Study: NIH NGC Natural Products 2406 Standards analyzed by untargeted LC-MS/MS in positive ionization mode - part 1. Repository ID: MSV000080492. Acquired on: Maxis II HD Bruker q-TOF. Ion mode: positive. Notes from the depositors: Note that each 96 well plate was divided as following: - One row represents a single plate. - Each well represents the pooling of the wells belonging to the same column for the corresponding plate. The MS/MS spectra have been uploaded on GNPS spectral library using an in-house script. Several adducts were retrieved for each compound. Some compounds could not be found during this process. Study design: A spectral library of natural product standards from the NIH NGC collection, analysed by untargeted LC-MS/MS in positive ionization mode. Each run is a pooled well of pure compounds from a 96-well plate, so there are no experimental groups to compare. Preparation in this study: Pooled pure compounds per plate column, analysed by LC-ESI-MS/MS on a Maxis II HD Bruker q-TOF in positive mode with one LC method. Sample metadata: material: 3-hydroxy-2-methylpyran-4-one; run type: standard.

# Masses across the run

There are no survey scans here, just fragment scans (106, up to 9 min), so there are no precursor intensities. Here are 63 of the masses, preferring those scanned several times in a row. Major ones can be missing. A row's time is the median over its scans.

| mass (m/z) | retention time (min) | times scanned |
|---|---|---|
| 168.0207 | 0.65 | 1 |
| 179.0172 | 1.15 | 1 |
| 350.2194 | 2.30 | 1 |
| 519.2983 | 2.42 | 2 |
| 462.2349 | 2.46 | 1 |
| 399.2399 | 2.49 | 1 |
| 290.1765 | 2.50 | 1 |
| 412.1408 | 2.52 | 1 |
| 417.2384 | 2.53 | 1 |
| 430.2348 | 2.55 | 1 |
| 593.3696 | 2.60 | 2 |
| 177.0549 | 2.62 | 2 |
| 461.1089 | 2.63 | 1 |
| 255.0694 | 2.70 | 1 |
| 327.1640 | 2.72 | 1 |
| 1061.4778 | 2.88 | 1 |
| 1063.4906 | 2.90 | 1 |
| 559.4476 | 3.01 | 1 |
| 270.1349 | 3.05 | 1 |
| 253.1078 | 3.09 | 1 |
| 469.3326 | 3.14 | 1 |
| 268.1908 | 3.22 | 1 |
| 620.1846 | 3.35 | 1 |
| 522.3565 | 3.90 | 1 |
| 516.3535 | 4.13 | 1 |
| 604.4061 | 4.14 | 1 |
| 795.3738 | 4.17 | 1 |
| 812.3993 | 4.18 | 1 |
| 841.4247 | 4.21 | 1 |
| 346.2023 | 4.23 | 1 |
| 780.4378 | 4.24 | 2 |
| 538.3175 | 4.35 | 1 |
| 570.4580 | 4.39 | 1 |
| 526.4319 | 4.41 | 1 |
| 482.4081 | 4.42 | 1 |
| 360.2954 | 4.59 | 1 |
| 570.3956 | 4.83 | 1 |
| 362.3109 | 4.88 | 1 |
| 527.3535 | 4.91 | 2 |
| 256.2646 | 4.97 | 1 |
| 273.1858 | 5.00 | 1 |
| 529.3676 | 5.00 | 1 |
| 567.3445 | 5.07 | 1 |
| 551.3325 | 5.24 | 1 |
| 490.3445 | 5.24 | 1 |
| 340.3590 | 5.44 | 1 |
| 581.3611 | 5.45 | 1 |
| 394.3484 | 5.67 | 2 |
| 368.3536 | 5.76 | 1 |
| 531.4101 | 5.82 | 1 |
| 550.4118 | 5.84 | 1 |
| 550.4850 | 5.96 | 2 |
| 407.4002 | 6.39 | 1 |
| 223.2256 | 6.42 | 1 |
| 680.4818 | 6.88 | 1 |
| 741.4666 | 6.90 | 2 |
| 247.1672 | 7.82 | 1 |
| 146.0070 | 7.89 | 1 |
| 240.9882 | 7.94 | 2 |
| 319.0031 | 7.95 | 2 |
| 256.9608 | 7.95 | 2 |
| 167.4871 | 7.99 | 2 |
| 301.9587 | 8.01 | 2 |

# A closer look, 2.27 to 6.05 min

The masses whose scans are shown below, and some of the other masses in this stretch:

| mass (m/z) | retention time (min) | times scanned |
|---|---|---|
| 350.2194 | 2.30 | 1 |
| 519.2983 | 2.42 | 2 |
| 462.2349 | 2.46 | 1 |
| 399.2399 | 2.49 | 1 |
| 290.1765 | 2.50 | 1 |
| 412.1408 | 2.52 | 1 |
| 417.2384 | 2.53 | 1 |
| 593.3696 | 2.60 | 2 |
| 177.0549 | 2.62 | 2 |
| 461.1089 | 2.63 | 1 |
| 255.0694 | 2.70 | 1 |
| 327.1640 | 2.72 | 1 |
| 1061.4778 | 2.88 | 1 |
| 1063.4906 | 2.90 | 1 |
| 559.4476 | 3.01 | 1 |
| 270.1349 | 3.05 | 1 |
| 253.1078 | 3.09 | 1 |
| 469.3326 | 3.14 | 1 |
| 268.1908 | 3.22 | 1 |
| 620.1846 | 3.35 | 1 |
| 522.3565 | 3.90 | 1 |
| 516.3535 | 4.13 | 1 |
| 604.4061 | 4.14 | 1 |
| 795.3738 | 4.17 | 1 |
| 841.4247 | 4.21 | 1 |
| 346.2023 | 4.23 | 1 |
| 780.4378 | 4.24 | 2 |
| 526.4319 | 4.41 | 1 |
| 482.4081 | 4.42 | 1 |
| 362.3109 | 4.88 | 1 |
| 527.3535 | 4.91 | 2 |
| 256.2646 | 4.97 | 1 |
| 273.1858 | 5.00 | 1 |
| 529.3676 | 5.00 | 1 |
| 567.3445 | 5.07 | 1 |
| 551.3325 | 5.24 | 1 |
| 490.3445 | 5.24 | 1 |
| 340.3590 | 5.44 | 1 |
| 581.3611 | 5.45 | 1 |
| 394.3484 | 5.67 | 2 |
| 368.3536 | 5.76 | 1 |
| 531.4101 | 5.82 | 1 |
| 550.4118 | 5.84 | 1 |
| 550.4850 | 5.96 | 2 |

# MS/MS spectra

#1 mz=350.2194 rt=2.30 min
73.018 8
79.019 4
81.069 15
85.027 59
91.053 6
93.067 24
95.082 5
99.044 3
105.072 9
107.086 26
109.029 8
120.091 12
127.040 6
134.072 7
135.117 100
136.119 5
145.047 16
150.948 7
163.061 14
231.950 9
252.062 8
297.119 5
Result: C16H32NO7+; most likely C16H28O7 as [M+NH4]+. No structure assigned. (p = 0.93). Likely class: Prenol lipids.
Fragment ions:
  m/z 79.019 C5H3O+
  m/z 81.069 C6H9+
  m/z 85.027 C4H5O2+
  m/z 91.053 C7H7+
  m/z 105.072 C8H9+
  m/z 107.086 C8H11+
  m/z 109.029 C6H5O2+
  m/z 127.040 C6H7O3+
  m/z 135.117 C10H15+
  m/z 163.061 C6H11O5+
Ranked candidates for C16H28O7 [M+NH4]+:
  5% CC(C)C1(OC2OC(CO)C(O)C(O)C2O)CC=C(CO)CC1
  5% CC(C)=CCC(O)C(C)=CCOC1OC(CO)C(O)C(O)C1O
  90% none of these

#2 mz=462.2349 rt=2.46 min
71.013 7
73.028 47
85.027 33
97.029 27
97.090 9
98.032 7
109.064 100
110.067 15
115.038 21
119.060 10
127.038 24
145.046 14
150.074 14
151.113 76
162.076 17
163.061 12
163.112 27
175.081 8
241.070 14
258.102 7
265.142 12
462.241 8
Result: C21H36NO10+; most likely C21H32O10 as [M+NH4]+. No structure assigned. (p = 0.92).
Fragment ions:
  m/z 71.013 C3H3O2+
  m/z 73.028 C3H5O2+
  m/z 85.027 C4H5O2+
  m/z 97.029 C5H5O2+
  m/z 109.064 C7H9O+
  m/z 115.038 C5H7O3+
  m/z 127.038 C6H7O3+
  m/z 151.113 C10H15O+
  m/z 162.076 C6H12NO4+
  m/z 163.061 C6H11O5+
  m/z 163.112 C11H15O+
  m/z 241.070 C11H13O6+
  m/z 265.142 C15H21O4+
Ranked candidates for C21H32O10 [M+NH4]+:
  5% Cc1ccc(C(C)C)cc1OC1OC(COC2OCC(O)C(O)C2O)C(O)C(O)C1O (in silico)
  5% Cc1ccc(C(C)C)c(OC2OC(COC3OCC(O)C(O)C3O)C(O)C(O)C2O)c1 (in silico)
  90% none of these

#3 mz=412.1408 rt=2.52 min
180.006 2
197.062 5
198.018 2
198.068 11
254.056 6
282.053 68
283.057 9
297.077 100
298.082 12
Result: Best ion formula, uncertain: C22H22NO7+. (p = 0.81).
Fragment ions:
  m/z 297.077 C17H13O5+
Ranked candidates for C22H21NO7 [M+H]+:
  8% COc1ccccc1Oc1coc2c(CN3CCCC3C(=O)O)c(O)ccc2c1=O
  5% COc1ccc(Oc2coc3c(CN4CCCC4C(=O)O)c(O)ccc3c2=O)cc1
  3% COc1cc2ccc3cc(O)cc(C(=O)N4CCCC4C(=O)O)c3c2c(O)c1OC (in silico)
  84% none of these

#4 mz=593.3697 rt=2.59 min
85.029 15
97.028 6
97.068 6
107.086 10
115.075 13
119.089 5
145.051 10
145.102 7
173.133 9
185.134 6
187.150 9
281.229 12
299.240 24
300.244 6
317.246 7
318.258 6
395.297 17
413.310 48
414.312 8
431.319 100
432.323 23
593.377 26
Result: C33H53O9+; most likely C33H52O9 as [M+H]+. No structure assigned. (p = 0.93).
Fragment ions:
  m/z 85.029 C4H5O2+
  m/z 97.028 C5H5O2+
  m/z 107.086 C8H11+
  m/z 115.075 C6H11O2+
  m/z 145.051 C6H9O4+
  m/z 145.102 C11H13+
  m/z 173.133 C13H17+
  m/z 185.134 C14H17+
  m/z 187.150 C14H19+
  m/z 281.229 C21H29+
  m/z 299.240 C21H31O+
  m/z 317.246 C21H33O2+
  m/z 431.319 C27H43O4+

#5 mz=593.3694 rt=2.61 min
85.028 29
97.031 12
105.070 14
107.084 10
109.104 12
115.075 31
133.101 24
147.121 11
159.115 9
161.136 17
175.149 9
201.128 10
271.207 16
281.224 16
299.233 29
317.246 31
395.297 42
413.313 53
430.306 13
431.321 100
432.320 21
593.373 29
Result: C33H53O9+; most likely C33H52O9 as [M+H]+. No structure assigned. (p = 0.91).
Fragment ions:
  m/z 85.028 C4H5O2+
  m/z 105.070 C8H9+
  m/z 115.075 C6H11O2+
  m/z 133.101 C10H13+
  m/z 159.115 C12H15+
  m/z 175.149 C13H19+
  m/z 201.128 C14H17O+
  m/z 271.207 C19H27O+
  m/z 281.224 C21H29+
  m/z 317.246 C21H33O2+
  m/z 593.373 C33H53O9+ (precursor)

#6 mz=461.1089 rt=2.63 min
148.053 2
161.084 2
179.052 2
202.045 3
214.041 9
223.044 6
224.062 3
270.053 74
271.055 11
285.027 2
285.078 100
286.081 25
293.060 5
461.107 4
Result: C22H21O11+; most likely C22H20O11 as [M+H]+. No structure assigned. (p = 0.93).
Fragment ions:
  m/z 223.044 C7H11O8+
  m/z 285.078 C16H13O5+
  m/z 461.107 C22H21O11+ (precursor)

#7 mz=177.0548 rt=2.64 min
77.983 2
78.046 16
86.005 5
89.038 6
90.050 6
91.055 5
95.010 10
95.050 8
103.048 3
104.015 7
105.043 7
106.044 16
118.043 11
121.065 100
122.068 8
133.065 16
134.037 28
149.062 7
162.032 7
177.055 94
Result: [M+H]+ of C10H8O3; a weak lead is herniarin, COc1ccc2ccc(=O)oc2c1 or something close to it. (p = 0.69). Likely class: Coumarins and derivatives.
Fragment ions:
  m/z 89.038 C7H5+ (loss of C3H4O3)
  m/z 91.055 C7H7+ (loss of C3H2O3)
  m/z 95.050 C6H7O+ (loss of C4H2O2)
  m/z 121.065 C8H9O+ (loss of C2O2)
  m/z 133.065 C9H9O+ (loss of CO2)
  m/z 177.055 C10H9O3+ (precursor)
Ranked candidates for C10H8O3 [M+H]+:
  21% herniarin, COc1ccc2ccc(=O)oc2c1
  7% 6-methoxycoumarin, COc1ccc2oc(=O)ccc2c1
  5% 6-methoxy-3-methylidene-2-benzofuran-1-one, C=C1OC(=O)c2cc(OC)ccc21
  67% none of these

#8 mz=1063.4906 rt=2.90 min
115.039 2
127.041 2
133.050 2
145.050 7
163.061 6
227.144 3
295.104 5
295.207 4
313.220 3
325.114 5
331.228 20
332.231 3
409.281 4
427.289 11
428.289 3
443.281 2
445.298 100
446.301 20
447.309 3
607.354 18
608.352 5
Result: C50H79O24+; most likely C50H78O24 as [M+H]+. No structure assigned. (p = 0.95). Likely class: Steroids and steroid derivatives.
Fragment ions:
  m/z 145.050 C6H9O4+
  m/z 163.061 C6H11O5+
  m/z 295.104 C11H19O9+
  m/z 295.207 C21H27O+
  m/z 325.114 C12H21O10+
  m/z 331.228 C21H31O3+
  m/z 445.298 C27H41O5+

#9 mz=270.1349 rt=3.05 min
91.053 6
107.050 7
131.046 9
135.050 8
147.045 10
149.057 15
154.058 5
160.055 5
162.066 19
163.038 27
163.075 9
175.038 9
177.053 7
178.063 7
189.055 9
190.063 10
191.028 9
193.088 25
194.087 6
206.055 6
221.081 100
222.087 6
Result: Tentatively Methyl 3,4,5-trimethoxycinnamate, COC(=O)C=Cc1cc(OC)c(OC)c(OC)c1 (C13H16O5, [M+NH4]+). (p = 0.58).
Fragment ions:
  m/z 91.053 C7H7+
  m/z 107.050 C7H7O+
  m/z 147.045 C9H7O2+
  m/z 163.075 C10H11O2+
  m/z 175.038 C10H7O3+
  m/z 177.053 C10H9O3+
  m/z 189.055 C11H9O3+
  m/z 193.088 C11H13O3+ (loss of C2H7NO2)
  m/z 221.081 C12H13O4+
Ranked candidates for C13H16O5 [M+NH4]+:
  58% Methyl 3,4,5-trimethoxycinnamate, COC(=O)C=Cc1cc(OC)c(OC)c(OC)c1
  42% none of these

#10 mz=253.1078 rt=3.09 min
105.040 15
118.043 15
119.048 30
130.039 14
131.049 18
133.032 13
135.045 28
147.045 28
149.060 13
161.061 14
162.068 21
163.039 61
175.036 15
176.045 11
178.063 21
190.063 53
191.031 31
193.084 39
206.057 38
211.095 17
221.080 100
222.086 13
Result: Elutes with scan 9, and together they fit one molecule, C13H16O5, as [M+NH4]+ there and [M+H]+ here. Methyl 3,4,5-trimethoxycinnamate, COC(=O)C=Cc1cc(OC)c(OC)c(OC)c1; C13H16O5, [M+H]+. No standard was run. (p = 1.00). Likely class: Cinnamic acids and derivatives.
Fragment ions:
  m/z 119.048 C8H7O+
  m/z 131.049 C9H7O+
  m/z 135.045 C8H7O2+
  m/z 147.045 C9H7O2+ coumaroyl acylium
  m/z 149.060 C9H9O2+
  m/z 161.061 C10H9O2+ (loss of C3H8O3)
  m/z 163.039 C9H7O3+ caffeoyl acylium
  m/z 193.084 C11H13O3+ (*C=Cc1cc(OC)c(OC)c(OC)c1)
  m/z 211.095 C11H15O4+ (loss of C2H2O)
  m/z 221.080 C12H13O4+ (loss of CH4O)
Ranked candidates for C13H16O5 [M+H]+:
  100% Methyl 3,4,5-trimethoxycinnamate, COC(=O)C=Cc1cc(OC)c(OC)c(OC)c1
  0% none of these

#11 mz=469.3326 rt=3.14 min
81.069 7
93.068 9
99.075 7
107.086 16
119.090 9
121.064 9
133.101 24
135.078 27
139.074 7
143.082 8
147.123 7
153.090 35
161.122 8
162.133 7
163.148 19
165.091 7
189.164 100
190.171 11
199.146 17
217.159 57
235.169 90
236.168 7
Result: Best ion formula, uncertain: C30H45O4+. (p = 0.84).
Fragment ions:
  m/z 81.069 C6H9+
  m/z 93.068 C7H9+
  m/z 107.086 C8H11+
  m/z 121.064 C8H9O+
  m/z 133.101 C10H13+
  m/z 139.074 C8H11O2+
  m/z 153.090 C9H13O2+
  m/z 163.148 C12H19+
  m/z 165.091 C10H13O2+
  m/z 189.164 C14H21+
  m/z 199.146 C15H19+
  m/z 217.159 C15H21O+
  m/z 235.169 C15H23O2+

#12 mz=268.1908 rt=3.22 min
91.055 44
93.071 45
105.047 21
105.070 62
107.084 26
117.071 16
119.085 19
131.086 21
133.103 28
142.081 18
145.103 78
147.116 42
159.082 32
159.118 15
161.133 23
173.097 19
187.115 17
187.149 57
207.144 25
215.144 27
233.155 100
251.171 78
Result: C15H26NO3+; most likely C15H25NO3 as [M+H]+. No structure assigned. (p = 0.78). Likely class: Prenol lipids.
Fragment ions:
  m/z 91.055 C7H7+
  m/z 93.071 C7H9+
  m/z 105.070 C8H9+
  m/z 107.084 C8H11+
  m/z 117.071 C9H9+
  m/z 119.085 C9H11+
  m/z 131.086 C10H11+
  m/z 133.103 C10H13+
  m/z 147.116 C11H15+
  m/z 159.118 C12H15+
  m/z 161.133 C12H17+
  m/z 173.097 C12H13O+
  m/z 187.149 C14H19+
  m/z 215.144 C15H19O+ (loss of 2 H2O + NH3)
  m/z 233.155 C15H21O2+ (loss of H2O + NH3)

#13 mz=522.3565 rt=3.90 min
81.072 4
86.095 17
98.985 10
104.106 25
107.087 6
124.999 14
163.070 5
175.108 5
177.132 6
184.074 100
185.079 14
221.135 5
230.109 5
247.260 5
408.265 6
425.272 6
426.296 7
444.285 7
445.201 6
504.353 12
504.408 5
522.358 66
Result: Composition C26H53NO7P+; not identified further. (p = 0.98). Likely class: Glycerophospholipids.
Fragment ions:
  m/z 86.095 C5H12N+
  m/z 98.985 H4O4P+
  m/z 104.106 C5H14NO+
  m/z 107.087 C8H11+
  m/z 124.999 C2H6O4P+
  m/z 221.135 C17H17+
  m/z 408.265 C23H39NO3P+
  m/z 426.296 C20H45NO6P+ (loss of C6H8O)
  m/z 444.285 C23H43NO5P+
  m/z 522.358 C26H53NO7P+ (precursor)

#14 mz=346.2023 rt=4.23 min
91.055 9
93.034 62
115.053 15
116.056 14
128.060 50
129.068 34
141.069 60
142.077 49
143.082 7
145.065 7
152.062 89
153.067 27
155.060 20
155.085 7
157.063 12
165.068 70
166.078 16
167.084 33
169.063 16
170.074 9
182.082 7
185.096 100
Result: Best ion formula, uncertain: C20H28NO4+. (p = 0.80).
Fragment ions:
  m/z 91.055 C7H7+
  m/z 93.034 C6H5O+
  m/z 115.053 C9H7+
  m/z 141.069 C11H9+
  m/z 145.065 C10H9O+
  m/z 155.085 C12H11+
  m/z 157.063 C11H9O+
  m/z 165.068 C13H9+
  m/z 167.084 C13H11+
  m/z 169.063 C12H9O+
  m/z 182.082 C9H12NO3+
  m/z 185.096 C13H13O+

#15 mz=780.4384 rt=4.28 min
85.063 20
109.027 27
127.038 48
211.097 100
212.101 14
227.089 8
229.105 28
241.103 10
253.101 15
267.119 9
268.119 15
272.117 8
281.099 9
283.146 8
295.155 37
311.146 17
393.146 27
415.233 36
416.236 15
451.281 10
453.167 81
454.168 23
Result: Best ion formula, uncertain: C37H66NO16+. (p = 0.66). Likely class: Saccharolipids.
Fragment ions:
  m/z 85.063 C5H9O+
  m/z 109.027 C6H5O2+
  m/z 127.038 C6H7O3+
  m/z 211.097 C11H15O4+
  m/z 227.089 C11H15O5+
  m/z 229.105 C11H17O5+
  m/z 241.103 C19H13+
  m/z 253.101 C20H13+
  m/z 267.119 C21H15+
  m/z 268.119 C13H18NO5+
  m/z 283.146 C22H19+
  m/z 295.155 C16H23O5+
  m/z 393.146 C27H21O3+
  m/z 415.233 C21H35O8+

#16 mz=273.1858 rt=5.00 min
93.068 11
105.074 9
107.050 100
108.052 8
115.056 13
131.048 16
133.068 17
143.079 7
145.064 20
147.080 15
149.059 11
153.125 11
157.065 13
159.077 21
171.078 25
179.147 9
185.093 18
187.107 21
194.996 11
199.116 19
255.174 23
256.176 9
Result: Best ion formula, uncertain: C18H25O2+. (p = 0.84).
Fragment ions:
  m/z 107.050 C7H7O+
  m/z 131.048 C9H7O+
  m/z 145.064 C10H9O+
  m/z 147.080 C10H11O+
  m/z 149.059 C9H9O2+
  m/z 157.065 C11H9O+
  m/z 255.174 C18H23O+ (loss of H2O)
Ranked candidates for C18H24O2 [M+H]+:
  7% estra-1,3,5(10)-triene-3,16beta-diol, CC12CCC3c4ccc(O)cc4CCC3C1CC(O)C2
  4% Delta3,2-Hydroxylbakuchiol, C=CC(C)(C=Cc1ccc(O)cc1)CC=CC(C)(C)O
  3% 6-ethenyl-8-(4-hydroxyphenyl)-2,6-dimethyloct-7-en-3-one, C=CC(C)(C=Cc1ccc(O)cc1)CCC(=O)C(C)C
  86% none of these

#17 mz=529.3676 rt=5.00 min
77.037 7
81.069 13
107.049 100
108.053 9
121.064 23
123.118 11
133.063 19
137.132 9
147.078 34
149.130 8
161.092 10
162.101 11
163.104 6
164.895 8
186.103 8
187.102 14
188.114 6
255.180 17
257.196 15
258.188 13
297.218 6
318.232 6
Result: Best ion formula, uncertain: C36H49O3+. (p = 0.61).
Fragment ions:
  m/z 81.069 C6H9+
  m/z 107.049 C7H7O+
  m/z 121.064 C8H9O+
  m/z 123.118 C9H15+
  m/z 133.063 C9H9O+
  m/z 137.132 C10H17+
  m/z 297.218 C21H29O+
Ranked candidates for C36H48O3 [M+H]+:
  40% C=CC(C)(C=Cc1ccc(OC(C)(C)C(O)CCC(C)(C=C)C=Cc2ccc(O)cc2)cc1)CCC=C(C)C
  60% none of these

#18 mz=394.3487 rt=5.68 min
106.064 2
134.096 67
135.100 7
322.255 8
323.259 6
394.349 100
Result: [M+H]+ of C28H43N, probably DODPA, CC(C)(C)CC(C)(C)c1ccc(Nc2ccc(C(C)(C)CC(C)(C)C)cc2)cc1. (p = 0.70).
Fragment ions:
  m/z 134.096 C9H12N+
  m/z 322.255 C23H32N+ (*C(C)(C)c1ccc(Nc2ccc(C(C)(C)CC(C)(C)C)cc2)cc1)
  m/z 394.349 C28H44N+ (precursor)
Ranked candidates for C28H43N [M+H]+:
  70% DODPA, CC(C)(C)CC(C)(C)c1ccc(Nc2ccc(C(C)(C)CC(C)(C)C)cc2)cc1
  12% CCCCCC(C)(C)c1ccc(Nc2ccc(C(C)(C)CCCCC)cc2)cc1
  4% CCC(C)(C)C(C)(C)c1ccc(Nc2ccc(C(C)(C)C(C)(C)CC)cc2)cc1
  14% none of these

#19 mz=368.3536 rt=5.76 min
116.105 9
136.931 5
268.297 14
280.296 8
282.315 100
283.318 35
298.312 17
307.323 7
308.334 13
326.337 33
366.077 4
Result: Composition C23H46NO2+; not identified further. (p = 0.99).
Fragment ions:
  m/z 268.297 C18H38N+
  m/z 282.315 C19H40N+ (loss of C4H6O2)
  m/z 298.312 C19H40NO+ (loss of C4H6O)
  m/z 308.334 C21H42N+ (loss of C2H4O2)

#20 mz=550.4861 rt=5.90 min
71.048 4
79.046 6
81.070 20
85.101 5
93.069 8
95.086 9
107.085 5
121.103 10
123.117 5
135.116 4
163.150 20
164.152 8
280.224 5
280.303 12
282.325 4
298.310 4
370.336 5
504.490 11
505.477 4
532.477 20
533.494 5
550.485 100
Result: Best ion formula, uncertain: C34H64NO4+. A better scan would help confirm this. (p = 0.82).
Fragment ions:
  m/z 71.048 C4H7O+
  m/z 81.070 C6H9+
  m/z 85.101 C6H13+
  m/z 93.069 C7H9+
  m/z 95.086 C7H11+
  m/z 107.085 C8H11+
  m/z 123.117 C9H15+
  m/z 135.116 C10H15+
  m/z 163.150 C12H19+
  m/z 280.224 C17H30NO2+
  m/z 280.303 C19H38N+
  m/z 298.310 C19H40NO+
  m/z 532.477 C34H62NO3+ (loss of H2O)
  m/z 550.485 C34H64NO4+ (precursor)

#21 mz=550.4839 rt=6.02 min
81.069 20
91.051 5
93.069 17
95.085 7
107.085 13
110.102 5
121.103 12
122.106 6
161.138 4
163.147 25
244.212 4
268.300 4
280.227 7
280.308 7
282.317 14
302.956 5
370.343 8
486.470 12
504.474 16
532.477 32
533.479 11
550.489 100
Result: Best ion formula, uncertain: C34H64NO4+. (p = 0.88).
Fragment ions:
  m/z 81.069 C6H9+
  m/z 93.069 C7H9+
  m/z 95.085 C7H11+
  m/z 107.085 C8H11+
  m/z 121.103 C9H13+
  m/z 163.147 C12H19+
  m/z 268.300 C18H38N+
  m/z 280.227 C17H30NO2+
  m/z 282.317 C19H40N+
  m/z 486.470 C33H60NO+ (loss of CH2O2 + H2O)
  m/z 504.474 C33H62NO2+ (loss of CH2O2)
  m/z 532.477 C34H62NO3+ (loss of H2O)
  m/z 550.489 C34H64NO4+ (precursor)

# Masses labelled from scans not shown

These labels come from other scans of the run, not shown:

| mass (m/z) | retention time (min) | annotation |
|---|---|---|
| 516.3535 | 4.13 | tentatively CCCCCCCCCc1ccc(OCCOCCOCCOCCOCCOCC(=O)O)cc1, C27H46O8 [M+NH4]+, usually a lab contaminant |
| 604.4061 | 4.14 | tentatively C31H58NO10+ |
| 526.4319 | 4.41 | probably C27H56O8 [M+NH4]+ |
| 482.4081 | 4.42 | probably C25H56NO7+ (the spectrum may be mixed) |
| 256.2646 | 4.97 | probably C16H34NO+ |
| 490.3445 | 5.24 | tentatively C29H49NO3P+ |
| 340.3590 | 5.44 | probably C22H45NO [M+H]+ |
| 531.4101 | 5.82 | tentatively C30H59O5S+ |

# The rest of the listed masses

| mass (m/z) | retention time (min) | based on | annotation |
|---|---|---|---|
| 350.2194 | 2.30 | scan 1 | probably C16H28O7 [M+NH4]+ |
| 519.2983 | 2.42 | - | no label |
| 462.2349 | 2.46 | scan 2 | probably C21H32O10 [M+NH4]+ |
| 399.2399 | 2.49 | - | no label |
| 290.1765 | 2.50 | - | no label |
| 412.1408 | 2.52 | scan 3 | tentatively C22H22NO7+ |
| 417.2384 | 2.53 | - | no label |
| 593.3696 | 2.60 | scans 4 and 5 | probably C33H52O9 [M+H]+ |
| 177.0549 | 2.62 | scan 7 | tentatively herniarin or an isomer, C10H8O3 [M+H]+ |
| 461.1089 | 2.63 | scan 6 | probably C22H20O11 [M+H]+ |
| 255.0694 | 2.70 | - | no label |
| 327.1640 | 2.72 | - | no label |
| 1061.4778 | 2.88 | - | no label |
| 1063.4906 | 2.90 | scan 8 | probably C50H78O24 [M+H]+ |
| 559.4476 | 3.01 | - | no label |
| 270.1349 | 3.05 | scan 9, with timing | probably [M+NH4]+ of the molecule that gives 253.1078 (Methyl 3,4,5-trimethoxycinnamate) |
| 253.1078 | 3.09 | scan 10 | Methyl 3,4,5-trimethoxycinnamate, C13H16O5 [M+H]+ |
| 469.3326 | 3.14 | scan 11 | tentatively C30H45O4+ |
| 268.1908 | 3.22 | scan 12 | probably C15H25NO3 [M+H]+ |
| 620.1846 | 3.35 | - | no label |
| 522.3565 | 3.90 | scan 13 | C26H53NO7P+ |
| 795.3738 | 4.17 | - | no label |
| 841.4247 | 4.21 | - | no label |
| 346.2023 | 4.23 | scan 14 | tentatively C20H28NO4+ |
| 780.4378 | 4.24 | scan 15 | tentatively C37H66NO16+ |
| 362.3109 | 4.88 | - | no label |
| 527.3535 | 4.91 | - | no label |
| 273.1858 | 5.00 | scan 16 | tentatively C18H25O2+ |
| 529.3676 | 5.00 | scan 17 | tentatively C36H49O3+ |
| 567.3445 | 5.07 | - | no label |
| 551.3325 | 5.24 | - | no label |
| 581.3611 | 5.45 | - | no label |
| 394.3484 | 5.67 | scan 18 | likely DODPA, C28H43N [M+H]+, usually a lab contaminant |
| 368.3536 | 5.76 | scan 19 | C23H46NO2+ |
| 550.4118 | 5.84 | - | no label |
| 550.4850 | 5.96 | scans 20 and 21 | tentatively C34H64NO4+ |

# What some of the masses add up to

- At 3.09 min, 2 masses probably come from one molecule, Methyl 3,4,5-trimethoxycinnamate (C13H16O5): 253.1078 [M+H]+ and 270.1349 [M+NH4]+.